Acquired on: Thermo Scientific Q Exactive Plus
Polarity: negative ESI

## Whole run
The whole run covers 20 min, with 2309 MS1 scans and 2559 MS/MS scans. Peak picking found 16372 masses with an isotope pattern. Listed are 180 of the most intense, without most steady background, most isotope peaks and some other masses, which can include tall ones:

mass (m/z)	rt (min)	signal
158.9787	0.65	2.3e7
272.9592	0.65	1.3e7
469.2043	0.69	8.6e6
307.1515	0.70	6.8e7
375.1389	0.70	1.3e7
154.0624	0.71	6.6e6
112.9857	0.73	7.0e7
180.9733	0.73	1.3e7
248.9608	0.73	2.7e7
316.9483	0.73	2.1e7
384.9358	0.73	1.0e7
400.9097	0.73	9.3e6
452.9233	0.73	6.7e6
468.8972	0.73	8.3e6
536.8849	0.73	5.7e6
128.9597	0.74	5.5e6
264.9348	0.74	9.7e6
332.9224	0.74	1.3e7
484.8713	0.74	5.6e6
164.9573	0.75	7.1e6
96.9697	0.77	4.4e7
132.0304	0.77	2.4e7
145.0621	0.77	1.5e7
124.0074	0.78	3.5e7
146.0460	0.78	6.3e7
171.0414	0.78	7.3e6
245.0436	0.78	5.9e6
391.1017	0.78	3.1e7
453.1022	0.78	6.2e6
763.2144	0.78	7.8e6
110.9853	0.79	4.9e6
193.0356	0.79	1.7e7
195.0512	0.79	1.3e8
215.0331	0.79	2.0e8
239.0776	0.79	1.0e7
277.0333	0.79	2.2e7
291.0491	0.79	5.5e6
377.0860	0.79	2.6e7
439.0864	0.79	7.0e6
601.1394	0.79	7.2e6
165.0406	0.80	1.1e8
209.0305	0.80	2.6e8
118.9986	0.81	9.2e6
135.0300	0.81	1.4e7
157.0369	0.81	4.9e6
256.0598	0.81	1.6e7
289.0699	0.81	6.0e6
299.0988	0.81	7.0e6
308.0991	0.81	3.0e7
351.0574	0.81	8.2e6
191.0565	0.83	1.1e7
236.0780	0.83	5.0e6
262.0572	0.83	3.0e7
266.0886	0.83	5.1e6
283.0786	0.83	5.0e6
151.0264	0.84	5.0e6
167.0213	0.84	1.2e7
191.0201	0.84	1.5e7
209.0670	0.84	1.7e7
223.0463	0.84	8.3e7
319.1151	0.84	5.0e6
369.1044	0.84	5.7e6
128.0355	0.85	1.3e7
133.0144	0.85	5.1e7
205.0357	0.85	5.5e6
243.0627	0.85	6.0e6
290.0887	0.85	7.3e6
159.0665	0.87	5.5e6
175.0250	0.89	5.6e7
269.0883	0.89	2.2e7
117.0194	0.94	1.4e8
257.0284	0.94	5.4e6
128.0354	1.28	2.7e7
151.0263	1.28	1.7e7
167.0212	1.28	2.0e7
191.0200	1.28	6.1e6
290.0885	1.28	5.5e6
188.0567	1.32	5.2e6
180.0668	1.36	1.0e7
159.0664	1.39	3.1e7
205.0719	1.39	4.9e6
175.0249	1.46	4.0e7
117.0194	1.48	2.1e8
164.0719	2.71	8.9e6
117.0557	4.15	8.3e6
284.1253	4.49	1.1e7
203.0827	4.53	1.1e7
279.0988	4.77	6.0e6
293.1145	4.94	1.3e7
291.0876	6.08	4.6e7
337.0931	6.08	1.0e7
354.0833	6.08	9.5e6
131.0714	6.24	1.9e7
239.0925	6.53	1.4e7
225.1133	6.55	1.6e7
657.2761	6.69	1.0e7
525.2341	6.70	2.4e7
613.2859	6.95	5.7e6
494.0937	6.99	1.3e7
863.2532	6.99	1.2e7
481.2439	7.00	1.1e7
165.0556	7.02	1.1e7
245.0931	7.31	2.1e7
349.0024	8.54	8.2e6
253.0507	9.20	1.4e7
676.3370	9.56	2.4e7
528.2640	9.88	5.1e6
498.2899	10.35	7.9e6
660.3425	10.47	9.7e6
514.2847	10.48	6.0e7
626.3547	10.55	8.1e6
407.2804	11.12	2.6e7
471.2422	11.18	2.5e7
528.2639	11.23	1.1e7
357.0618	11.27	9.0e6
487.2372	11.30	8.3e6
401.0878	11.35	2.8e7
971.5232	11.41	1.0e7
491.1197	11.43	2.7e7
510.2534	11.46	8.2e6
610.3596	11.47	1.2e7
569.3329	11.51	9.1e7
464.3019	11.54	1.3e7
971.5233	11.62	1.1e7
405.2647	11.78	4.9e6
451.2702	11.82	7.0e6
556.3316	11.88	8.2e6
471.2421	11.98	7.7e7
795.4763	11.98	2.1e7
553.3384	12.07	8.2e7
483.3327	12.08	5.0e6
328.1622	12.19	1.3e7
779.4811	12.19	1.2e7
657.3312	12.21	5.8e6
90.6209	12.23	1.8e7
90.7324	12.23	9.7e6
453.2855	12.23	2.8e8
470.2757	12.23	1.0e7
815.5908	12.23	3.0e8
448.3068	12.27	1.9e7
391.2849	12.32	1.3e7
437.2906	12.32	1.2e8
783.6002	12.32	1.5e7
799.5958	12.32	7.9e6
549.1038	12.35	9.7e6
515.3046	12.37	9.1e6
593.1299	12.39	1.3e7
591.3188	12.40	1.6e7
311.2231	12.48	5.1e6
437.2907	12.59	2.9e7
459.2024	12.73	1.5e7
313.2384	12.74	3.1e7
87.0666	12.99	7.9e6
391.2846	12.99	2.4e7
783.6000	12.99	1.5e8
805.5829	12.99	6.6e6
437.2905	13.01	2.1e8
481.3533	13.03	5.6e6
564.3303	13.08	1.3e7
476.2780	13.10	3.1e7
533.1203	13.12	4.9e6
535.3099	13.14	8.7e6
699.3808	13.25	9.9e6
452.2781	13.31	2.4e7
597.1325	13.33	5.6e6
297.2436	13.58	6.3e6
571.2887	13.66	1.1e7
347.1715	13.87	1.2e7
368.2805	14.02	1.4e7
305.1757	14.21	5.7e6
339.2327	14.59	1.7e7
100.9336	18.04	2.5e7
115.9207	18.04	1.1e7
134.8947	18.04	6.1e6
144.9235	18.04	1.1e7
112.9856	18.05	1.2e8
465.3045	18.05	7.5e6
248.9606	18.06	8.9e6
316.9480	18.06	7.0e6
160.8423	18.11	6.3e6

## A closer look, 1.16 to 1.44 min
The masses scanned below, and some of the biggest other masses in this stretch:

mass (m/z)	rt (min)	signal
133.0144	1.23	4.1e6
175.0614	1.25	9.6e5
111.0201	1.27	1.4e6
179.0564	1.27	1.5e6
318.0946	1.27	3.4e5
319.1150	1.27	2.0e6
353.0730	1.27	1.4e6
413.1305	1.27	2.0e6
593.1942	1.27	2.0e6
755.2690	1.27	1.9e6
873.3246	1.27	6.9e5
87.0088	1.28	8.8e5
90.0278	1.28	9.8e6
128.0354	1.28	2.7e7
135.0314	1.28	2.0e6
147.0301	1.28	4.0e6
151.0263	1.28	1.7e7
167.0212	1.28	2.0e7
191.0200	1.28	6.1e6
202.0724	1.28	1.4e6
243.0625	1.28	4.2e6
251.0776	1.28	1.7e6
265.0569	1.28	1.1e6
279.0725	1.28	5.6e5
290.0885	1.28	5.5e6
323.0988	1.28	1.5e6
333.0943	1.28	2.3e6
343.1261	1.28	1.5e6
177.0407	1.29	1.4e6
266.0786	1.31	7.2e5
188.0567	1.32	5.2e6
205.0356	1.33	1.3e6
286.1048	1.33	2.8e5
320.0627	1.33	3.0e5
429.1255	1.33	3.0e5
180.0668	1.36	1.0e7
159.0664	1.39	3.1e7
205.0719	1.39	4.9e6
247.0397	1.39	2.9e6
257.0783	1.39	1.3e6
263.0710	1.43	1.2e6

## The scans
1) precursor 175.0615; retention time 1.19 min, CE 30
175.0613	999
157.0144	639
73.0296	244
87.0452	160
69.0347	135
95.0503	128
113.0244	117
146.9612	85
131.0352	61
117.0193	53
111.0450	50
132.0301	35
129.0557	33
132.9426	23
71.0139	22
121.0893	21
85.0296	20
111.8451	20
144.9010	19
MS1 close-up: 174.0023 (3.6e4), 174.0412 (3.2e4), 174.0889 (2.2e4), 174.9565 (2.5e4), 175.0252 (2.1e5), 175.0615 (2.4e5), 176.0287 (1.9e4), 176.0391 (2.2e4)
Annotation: Ion formula C7H11O5-; adduct and structure open. The spectrum may be mixed.
Peak formulas, by exact mass:
m/z 175.0613 C7H11O5- (precursor)
m/z 131.0352 C5H7O4- loss of C2H4O
m/z 129.0557 C6H9O3- loss of CH2O2
m/z 117.0193 C4H5O4- loss of C3H6O
m/z 113.0244 C5H5O3- loss of C2H6O2
m/z 111.0450 C6H7O2- loss of CH2O2 + H2O
m/z 95.0503 C6H7O- loss of CH4O4
m/z 87.0452 C4H7O2- loss of C3H4O3
m/z 73.0296 C3H5O2- loss of C4H6O3
m/z 69.0347 C4H5O- loss of C3H6O4

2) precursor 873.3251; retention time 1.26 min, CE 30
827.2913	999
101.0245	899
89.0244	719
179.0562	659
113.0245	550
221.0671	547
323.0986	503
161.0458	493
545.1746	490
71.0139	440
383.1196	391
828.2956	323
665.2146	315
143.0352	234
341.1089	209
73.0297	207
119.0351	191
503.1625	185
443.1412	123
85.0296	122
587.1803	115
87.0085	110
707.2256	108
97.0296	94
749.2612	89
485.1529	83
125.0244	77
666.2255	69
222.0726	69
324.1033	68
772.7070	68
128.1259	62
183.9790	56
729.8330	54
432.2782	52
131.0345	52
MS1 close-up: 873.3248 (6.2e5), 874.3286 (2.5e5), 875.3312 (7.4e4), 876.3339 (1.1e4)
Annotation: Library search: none. No confident formula.

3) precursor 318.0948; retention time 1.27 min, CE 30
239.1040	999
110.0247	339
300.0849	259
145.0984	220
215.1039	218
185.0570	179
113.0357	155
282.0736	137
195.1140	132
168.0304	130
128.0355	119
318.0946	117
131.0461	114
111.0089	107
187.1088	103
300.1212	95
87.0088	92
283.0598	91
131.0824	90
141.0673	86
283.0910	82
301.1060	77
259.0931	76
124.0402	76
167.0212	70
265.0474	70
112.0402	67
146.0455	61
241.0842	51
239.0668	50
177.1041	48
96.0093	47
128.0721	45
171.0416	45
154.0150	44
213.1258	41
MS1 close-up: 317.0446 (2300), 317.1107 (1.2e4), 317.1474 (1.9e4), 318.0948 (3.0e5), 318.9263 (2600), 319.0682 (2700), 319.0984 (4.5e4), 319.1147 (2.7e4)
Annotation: C11H16N3O8-; most likely C11H17N3O8 as [M-H]-. No structure assigned.
Peak formulas, by exact mass:
m/z 318.0946 C11H16N3O8- (precursor)
m/z 282.0736 C11H12N3O6- loss of 2 H2O
m/z 265.0474 C11H9N2O6- loss of 2 H2O + NH3
m/z 259.0931 C10H15N2O6- loss of CHNO2
m/z 239.0668 C10H11N2O5- loss of CH5NO3
m/z 215.1039 C9H15N2O4- loss of C2HNO4
m/z 187.1088 C8H15N2O3- loss of C3HNO5
m/z 185.0570 C7H9N2O4- loss of C4H7NO4
m/z 177.1041 C10H13N2O- loss of CH3NO7
m/z 171.0416 C6H7N2O4- loss of C5H9NO4
m/z 168.0304 C7H6NO4- loss of C4H10N2O4
m/z 154.0150 C6H4NO4- loss of C5H12N2O4
m/z 146.0455 C5H8NO4- loss of C6H8N2O4
m/z 145.0984 C6H13N2O2- loss of C5H3NO6
m/z 141.0673 C6H9N2O2- loss of C5H7NO6
m/z 131.0824 C5H11N2O2- loss of C6H5NO6
m/z 131.0461 C4H7N2O3- loss of C7H9NO5
m/z 128.0721 C6H10NO2- loss of C5H6N2O6
m/z 128.0355 C5H6NO3- loss of C6H10N2O5
m/z 124.0402 C6H6NO2- loss of C5H10N2O6
m/z 113.0357 C4H5N2O2-
m/z 112.0402 C5H6NO2-
m/z 111.0089 C5H3O3-
m/z 110.0247 C5H4NO2-
m/z 96.0093 C4H2NO2-
m/z 87.0088 C3H3O3-
Ranked candidates for C11H17N3O8 [M-H]-:
Asp-Gly-Glu, NC(CC(=O)O)C(=O)NCC(=O)NC(CCC(=O)O)C(=O)O (15%)
Asp-Glu-Gly, NC(CC(=O)O)C(=O)NC(CCC(=O)O)C(=O)NCC(=O)O (3%)
Asp-Asp-Ala, CC(NC(=O)C(CC(=O)O)NC(=O)C(N)CC(=O)O)C(=O)O (3%)
none of these (79%)

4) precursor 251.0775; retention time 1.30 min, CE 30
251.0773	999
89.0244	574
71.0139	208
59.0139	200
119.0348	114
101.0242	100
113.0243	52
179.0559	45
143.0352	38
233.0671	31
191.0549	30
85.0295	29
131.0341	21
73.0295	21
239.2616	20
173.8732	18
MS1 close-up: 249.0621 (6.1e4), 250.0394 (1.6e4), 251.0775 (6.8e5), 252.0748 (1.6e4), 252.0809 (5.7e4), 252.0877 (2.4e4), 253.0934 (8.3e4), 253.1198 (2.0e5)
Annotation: C9H15O8-; most likely C9H16O8 as [M-H]-. No structure assigned.
Peak formulas, by exact mass:
m/z 251.0773 C9H15O8- (precursor)
m/z 233.0671 C9H13O7- loss of H2O
m/z 179.0559 C6H11O6- loss of C3H4O2
m/z 143.0352 C6H7O4- loss of C3H8O4
m/z 119.0348 C4H7O4- loss of C5H8O4
m/z 113.0243 C5H5O3- loss of C4H10O5
m/z 101.0242 C4H5O3- loss of C5H10O5
m/z 89.0244 C3H5O3- loss of C6H10O5
m/z 85.0295 C4H5O2- loss of C5H10O6
m/z 71.0139 C3H3O2- loss of C6H12O6
m/z 59.0139 C2H3O2- loss of C7H12O6
Ranked candidates for C9H16O8 [M-H]-:
CC(OC1OC(CO)C(O)C(O)C1O)C(=O)O (in silico) (15%)
none of these (85%)

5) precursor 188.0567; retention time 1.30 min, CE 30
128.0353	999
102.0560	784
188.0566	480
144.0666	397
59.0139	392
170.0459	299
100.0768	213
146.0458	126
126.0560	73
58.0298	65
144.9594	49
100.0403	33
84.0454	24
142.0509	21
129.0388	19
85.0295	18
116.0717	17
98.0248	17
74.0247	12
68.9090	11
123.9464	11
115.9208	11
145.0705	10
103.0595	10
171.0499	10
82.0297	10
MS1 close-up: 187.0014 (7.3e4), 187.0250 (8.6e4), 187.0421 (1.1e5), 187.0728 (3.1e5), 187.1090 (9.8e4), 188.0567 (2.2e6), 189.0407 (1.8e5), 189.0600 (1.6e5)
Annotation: C7H11NO5, seen as [M-H]-. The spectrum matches N-acetyl-dl-glutamic acid, CC(=O)NC(CCC(=O)O)C(=O)O (MSI level 2). Class: Organic acids and derivatives / Carboxylic acids and derivatives.
Peak formulas, by exact mass:
m/z 188.0566 C7H10NO5- (precursor)
m/z 170.0459 C7H8NO4- loss of H2O
m/z 146.0458 C5H8NO4- loss of C2H2O
m/z 144.0666 C6H10NO3- loss of CO2
m/z 128.0353 C5H6NO3- loss of C2H4O2
m/z 126.0560 C6H8NO2- loss of CH2O3
m/z 102.0560 C4H8NO2- loss of C3H2O3
m/z 100.0768 C5H10NO- loss of C2O4
m/z 100.0403 C4H6NO2- loss of C3H4O3
m/z 85.0295 C4H5O2- loss of C3H5NO3
m/z 84.0454 C4H6NO- loss of C3H4O4
m/z 82.0297 C4H4NO- loss of C3H6O4
m/z 74.0247 C2H4NO2- glycinate
m/z 59.0139 C2H3O2- acetate or sugar cross-ring ion
m/z 58.0298 C2H4NO- loss of C5H6O4

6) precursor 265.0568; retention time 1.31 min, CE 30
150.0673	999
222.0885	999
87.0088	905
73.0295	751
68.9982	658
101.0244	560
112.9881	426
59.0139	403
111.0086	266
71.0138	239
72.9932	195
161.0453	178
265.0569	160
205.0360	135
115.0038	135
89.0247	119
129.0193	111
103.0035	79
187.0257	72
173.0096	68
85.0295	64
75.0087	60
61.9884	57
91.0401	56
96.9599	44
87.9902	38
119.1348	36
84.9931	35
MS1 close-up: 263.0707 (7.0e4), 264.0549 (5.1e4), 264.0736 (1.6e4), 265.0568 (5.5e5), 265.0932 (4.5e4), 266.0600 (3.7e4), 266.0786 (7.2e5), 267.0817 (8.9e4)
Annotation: Ion formula C9H13O9-; adduct and structure open.
Peak formulas, by exact mass:
m/z 265.0569 C9H13O9- (precursor)
m/z 205.0360 C7H9O7- loss of C2H4O2
m/z 187.0257 C7H7O6- loss of C2H6O3
m/z 173.0096 C6H5O6- loss of C3H8O3
m/z 161.0453 C6H9O5- loss of C3H4O4
m/z 129.0193 C5H5O4- loss of C4H8O5
m/z 115.0038 C4H3O4- loss of C5H10O5
m/z 112.9881 C4HO4- loss of C5H12O5
m/z 111.0086 C5H3O3- loss of C4H10O6
m/z 103.0035 C3H3O4- loss of C6H10O5
m/z 101.0244 C4H5O3- loss of C5H8O6
m/z 91.0401 C3H7O3- loss of C6H6O6
m/z 89.0247 C3H5O3- loss of C6H8O6
m/z 87.0088 C3H3O3- loss of C6H10O6
m/z 85.0295 C4H5O2- loss of C5H8O7
m/z 75.0087 C2H3O3- loss of C7H10O6
m/z 73.0295 C3H5O2- loss of C6H8O7
m/z 72.9932 C2HO3- loss of C7H12O6
m/z 71.0138 C3H3O2- loss of C6H10O7
m/z 68.9982 C3HO2- loss of C6H12O7
m/z 59.0139 C2H3O2-

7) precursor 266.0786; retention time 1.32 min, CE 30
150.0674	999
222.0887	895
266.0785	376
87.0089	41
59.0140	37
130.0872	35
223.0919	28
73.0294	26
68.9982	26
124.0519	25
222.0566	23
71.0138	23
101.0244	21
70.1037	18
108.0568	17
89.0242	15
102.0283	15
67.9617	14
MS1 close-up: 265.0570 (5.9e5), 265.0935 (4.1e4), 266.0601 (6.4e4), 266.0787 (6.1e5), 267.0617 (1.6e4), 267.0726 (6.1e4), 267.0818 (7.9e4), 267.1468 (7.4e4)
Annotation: C11H12N3O5-; most likely C11H13N3O5 as [M-H]-. No structure assigned. Likely class: Carboxylic acids and derivatives.
Peak formulas, by exact mass:
m/z 266.0785 C11H12N3O5- (precursor)
m/z 222.0887 C10H12N3O3- loss of CO2
m/z 150.0674 C7H8N3O- loss of C4H4O4
m/z 87.0089 C3H3O3- loss of C8H9N3O2

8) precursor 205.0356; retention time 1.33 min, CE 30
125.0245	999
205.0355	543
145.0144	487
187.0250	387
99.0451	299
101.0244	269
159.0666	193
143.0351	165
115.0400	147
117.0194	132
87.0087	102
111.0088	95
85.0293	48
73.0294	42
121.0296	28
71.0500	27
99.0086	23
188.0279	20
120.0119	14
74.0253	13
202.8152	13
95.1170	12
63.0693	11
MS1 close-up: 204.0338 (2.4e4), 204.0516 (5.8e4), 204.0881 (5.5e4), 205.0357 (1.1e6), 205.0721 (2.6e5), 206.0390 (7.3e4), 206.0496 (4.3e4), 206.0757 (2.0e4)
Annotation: Ion formula C7H9O7-; adduct and structure open. Likely class: Carboxylic acids and derivatives.
Peak formulas, by exact mass:
m/z 205.0355 C7H9O7- (precursor)
m/z 187.0250 C7H7O6- loss of H2O
m/z 145.0144 C5H5O5- loss of C2H4O2
m/z 143.0351 C6H7O4- loss of CH2O3
m/z 125.0245 C6H5O3- loss of CH4O4
m/z 117.0194 C4H5O4- loss of C3H4O3
m/z 115.0400 C5H7O3- loss of C2H2O4
m/z 111.0088 C5H3O3- loss of C2H6O4
m/z 101.0244 C4H5O3- loss of C3H4O4
m/z 99.0451 C5H7O2- loss of C2H2O5
m/z 87.0087 C3H3O3- loss of C4H6O4
m/z 85.0293 C4H5O2- loss of C3H4O5
m/z 73.0294 C3H5O2- loss of C4H4O5

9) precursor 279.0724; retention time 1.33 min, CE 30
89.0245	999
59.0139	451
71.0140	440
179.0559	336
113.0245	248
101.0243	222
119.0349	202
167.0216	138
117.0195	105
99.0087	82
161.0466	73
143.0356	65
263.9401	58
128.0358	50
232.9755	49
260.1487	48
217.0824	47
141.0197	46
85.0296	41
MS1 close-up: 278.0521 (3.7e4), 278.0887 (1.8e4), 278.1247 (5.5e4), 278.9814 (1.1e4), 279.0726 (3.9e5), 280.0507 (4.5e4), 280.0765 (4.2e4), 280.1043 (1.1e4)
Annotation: Ion formula C10H15O9-; adduct and structure open.
Peak formulas, by exact mass:
m/z 179.0559 C6H11O6- loss of C4H4O3
m/z 143.0356 C6H7O4- loss of C4H8O5
m/z 141.0197 C6H5O4- loss of C4H10O5
m/z 119.0349 C4H7O4- loss of C6H8O5
m/z 117.0195 C4H5O4- loss of C6H10O5
m/z 113.0245 C5H5O3- loss of C5H10O6
m/z 101.0243 C4H5O3- loss of C6H10O6
m/z 99.0087 C4H3O3- loss of C6H12O6
m/z 89.0245 C3H5O3- loss of C7H10O6
m/z 85.0296 C4H5O2- loss of C6H10O7
m/z 71.0140 C3H3O2-
m/z 59.0139 C2H3O2-

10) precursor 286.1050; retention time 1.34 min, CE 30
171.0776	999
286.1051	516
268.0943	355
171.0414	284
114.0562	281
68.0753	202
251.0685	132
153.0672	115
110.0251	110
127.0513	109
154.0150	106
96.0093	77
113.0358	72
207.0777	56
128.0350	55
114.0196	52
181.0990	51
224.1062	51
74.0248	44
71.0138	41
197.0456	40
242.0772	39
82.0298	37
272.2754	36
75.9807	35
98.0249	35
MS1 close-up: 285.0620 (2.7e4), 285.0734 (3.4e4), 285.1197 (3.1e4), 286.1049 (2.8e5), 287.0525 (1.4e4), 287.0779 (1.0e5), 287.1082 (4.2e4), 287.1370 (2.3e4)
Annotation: Ion formula C11H16N3O6-; adduct and structure open.
Peak formulas, by exact mass:
m/z 286.1051 C11H16N3O6- (precursor)
m/z 268.0943 C11H14N3O5- loss of H2O
m/z 207.0777 C10H11N2O3- loss of CH5NO3
m/z 181.0990 C9H13N2O2- loss of C2H3NO4
m/z 171.0776 C7H11N2O3- loss of C4H5NO3
m/z 171.0414 C6H7N2O4- loss of C5H9NO2
m/z 154.0150 C6H4NO4- loss of C5H12N2O2
m/z 153.0672 C7H9N2O2- loss of C4H7NO4
m/z 128.0350 C5H6NO3- loss of C6H10N2O3
m/z 127.0513 C5H7N2O2- loss of C6H9NO4
m/z 114.0562 C5H8NO2- loss of C6H8N2O4
m/z 114.0196 C4H4NO3- loss of C7H12N2O3
m/z 113.0358 C4H5N2O2- loss of C7H11NO4
m/z 110.0251 C5H4NO2- loss of C6H12N2O4
m/z 96.0093 C4H2NO2- loss of C7H14N2O4
m/z 74.0248 C2H4NO2-
m/z 71.0138 C3H3O2-

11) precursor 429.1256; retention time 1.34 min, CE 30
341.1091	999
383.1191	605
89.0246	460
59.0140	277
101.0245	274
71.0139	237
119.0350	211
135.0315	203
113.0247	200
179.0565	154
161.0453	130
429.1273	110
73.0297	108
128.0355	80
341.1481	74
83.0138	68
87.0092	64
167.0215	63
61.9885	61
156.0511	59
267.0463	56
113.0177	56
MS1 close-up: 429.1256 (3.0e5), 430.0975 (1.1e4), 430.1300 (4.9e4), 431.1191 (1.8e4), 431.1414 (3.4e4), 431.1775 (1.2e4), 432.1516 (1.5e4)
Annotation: Ion formula C15H25O14-; adduct and structure open. Likely class: Organooxygen compounds.
Peak formulas, by exact mass:
m/z 429.1273 C15H25O14- (precursor)
m/z 383.1191 C14H23O12- loss of CH2O2
m/z 341.1091 C12H21O11- loss of C3H4O3
m/z 179.0565 C6H11O6-
m/z 161.0453 C6H9O5-
m/z 119.0350 C4H7O4-
m/z 113.0247 C5H5O3-
m/z 101.0245 C4H5O3-
m/z 89.0246 C3H5O3-
m/z 87.0092 C3H3O3-
m/z 83.0138 C4H3O2-
m/z 73.0297 C3H5O2-
m/z 71.0139 C3H3O2-
m/z 59.0140 C2H3O2-

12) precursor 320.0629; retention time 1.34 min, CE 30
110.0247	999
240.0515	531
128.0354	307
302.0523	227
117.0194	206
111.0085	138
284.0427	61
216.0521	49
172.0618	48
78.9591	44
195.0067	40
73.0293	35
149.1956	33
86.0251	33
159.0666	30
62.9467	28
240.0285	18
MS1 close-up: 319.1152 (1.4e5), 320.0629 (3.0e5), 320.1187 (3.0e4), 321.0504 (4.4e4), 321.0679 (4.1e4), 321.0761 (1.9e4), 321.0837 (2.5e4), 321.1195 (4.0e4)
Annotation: C11H14NO10-; most likely C11H15NO10 as [M-H]-. No structure assigned. Likely class: Carboxylic acids and derivatives.
Peak formulas, by exact mass:
m/z 302.0523 C11H12NO9- loss of H2O
m/z 240.0515 C10H10NO6- loss of CH4O4
m/z 216.0521 C8H10NO6- loss of C3H4O4
m/z 172.0618 C7H10NO4- loss of C4H4O6
m/z 128.0354 C5H6NO3- loss of C6H8O7
m/z 117.0194 C4H5O4-
m/z 111.0085 C5H3O3-
m/z 110.0247 C5H4NO2-
Ranked candidates for C11H15NO10 [M-H]-:
O=C(O)CCC(NC(=O)CC(O)(CC(=O)O)C(=O)O)C(=O)O (47%)
O=C(O)CCC(NC(=O)C(O)(CC(=O)O)CC(=O)O)C(=O)O (30%)
none of these (23%)

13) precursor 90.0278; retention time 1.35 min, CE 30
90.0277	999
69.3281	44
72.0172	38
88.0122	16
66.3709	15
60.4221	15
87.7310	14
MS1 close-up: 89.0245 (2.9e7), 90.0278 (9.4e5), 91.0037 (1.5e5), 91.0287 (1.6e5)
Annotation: Ion formula C3H5O3-; adduct and structure open. What was isolated is the M+1 isotope of that ion.

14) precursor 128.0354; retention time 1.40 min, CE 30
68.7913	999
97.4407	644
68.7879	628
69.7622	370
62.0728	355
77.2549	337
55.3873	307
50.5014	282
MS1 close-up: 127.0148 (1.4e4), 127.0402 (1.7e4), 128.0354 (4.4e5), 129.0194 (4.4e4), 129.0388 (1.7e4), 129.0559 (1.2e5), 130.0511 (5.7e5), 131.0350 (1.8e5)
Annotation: Ion formula C5H6NO3-; adduct and structure open. A better scan would help confirm this. Some main peaks are unassigned, so the spectrum may be mixed.

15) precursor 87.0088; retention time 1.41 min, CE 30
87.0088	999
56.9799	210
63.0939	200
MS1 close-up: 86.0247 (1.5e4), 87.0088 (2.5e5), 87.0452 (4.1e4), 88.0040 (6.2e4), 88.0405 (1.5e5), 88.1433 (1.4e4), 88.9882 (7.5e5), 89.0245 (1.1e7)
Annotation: Elutes with scan 6, whose fragments include this mass, so it may be a piece broken off in the ion source. Without that clue: Ion formula C3H3O3-; adduct and structure open. A better scan would help confirm this.

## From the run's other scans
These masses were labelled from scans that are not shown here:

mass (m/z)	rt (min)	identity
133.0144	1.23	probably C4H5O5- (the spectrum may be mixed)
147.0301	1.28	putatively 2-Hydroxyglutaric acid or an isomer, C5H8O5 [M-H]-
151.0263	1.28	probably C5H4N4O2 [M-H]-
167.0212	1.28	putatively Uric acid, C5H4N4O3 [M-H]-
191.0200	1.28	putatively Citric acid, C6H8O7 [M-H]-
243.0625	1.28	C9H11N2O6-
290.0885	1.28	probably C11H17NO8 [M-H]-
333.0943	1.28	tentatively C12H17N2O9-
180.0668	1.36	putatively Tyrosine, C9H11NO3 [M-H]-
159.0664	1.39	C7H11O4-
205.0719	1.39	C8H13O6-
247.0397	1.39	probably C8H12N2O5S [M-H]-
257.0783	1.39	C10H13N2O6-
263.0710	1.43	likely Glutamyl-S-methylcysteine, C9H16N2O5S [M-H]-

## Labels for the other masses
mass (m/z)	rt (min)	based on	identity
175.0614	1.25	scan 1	C7H11O5- (the spectrum may be mixed)
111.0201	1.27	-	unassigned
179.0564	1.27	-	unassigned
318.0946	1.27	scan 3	probably C11H17N3O8 [M-H]-
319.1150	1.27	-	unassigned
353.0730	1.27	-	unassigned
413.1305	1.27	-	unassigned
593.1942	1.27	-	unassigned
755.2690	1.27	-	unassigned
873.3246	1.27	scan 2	unassigned
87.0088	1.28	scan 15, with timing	C3H3O3-, probably an in-source fragment of the molecule that gives 265.0569 (C9H13O9-)
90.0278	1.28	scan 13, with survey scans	probably an isotope peak of 89.0245
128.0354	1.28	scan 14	probably C5H6NO3- (the spectrum may be mixed)
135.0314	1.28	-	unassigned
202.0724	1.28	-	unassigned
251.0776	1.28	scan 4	probably C9H16O8 [M-H]-
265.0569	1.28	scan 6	C9H13O9-
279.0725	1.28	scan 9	C10H15O9-
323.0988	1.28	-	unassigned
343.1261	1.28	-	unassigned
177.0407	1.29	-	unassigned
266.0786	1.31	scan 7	probably C11H13N3O5 [M-H]-
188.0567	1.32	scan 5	putatively N-acetyl-dl-glutamic acid, C7H11NO5 [M-H]-
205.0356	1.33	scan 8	C7H9O7-
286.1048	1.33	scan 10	C11H16N3O6-
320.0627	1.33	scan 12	probably C11H15NO10 [M-H]-
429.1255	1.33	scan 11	C15H25O14-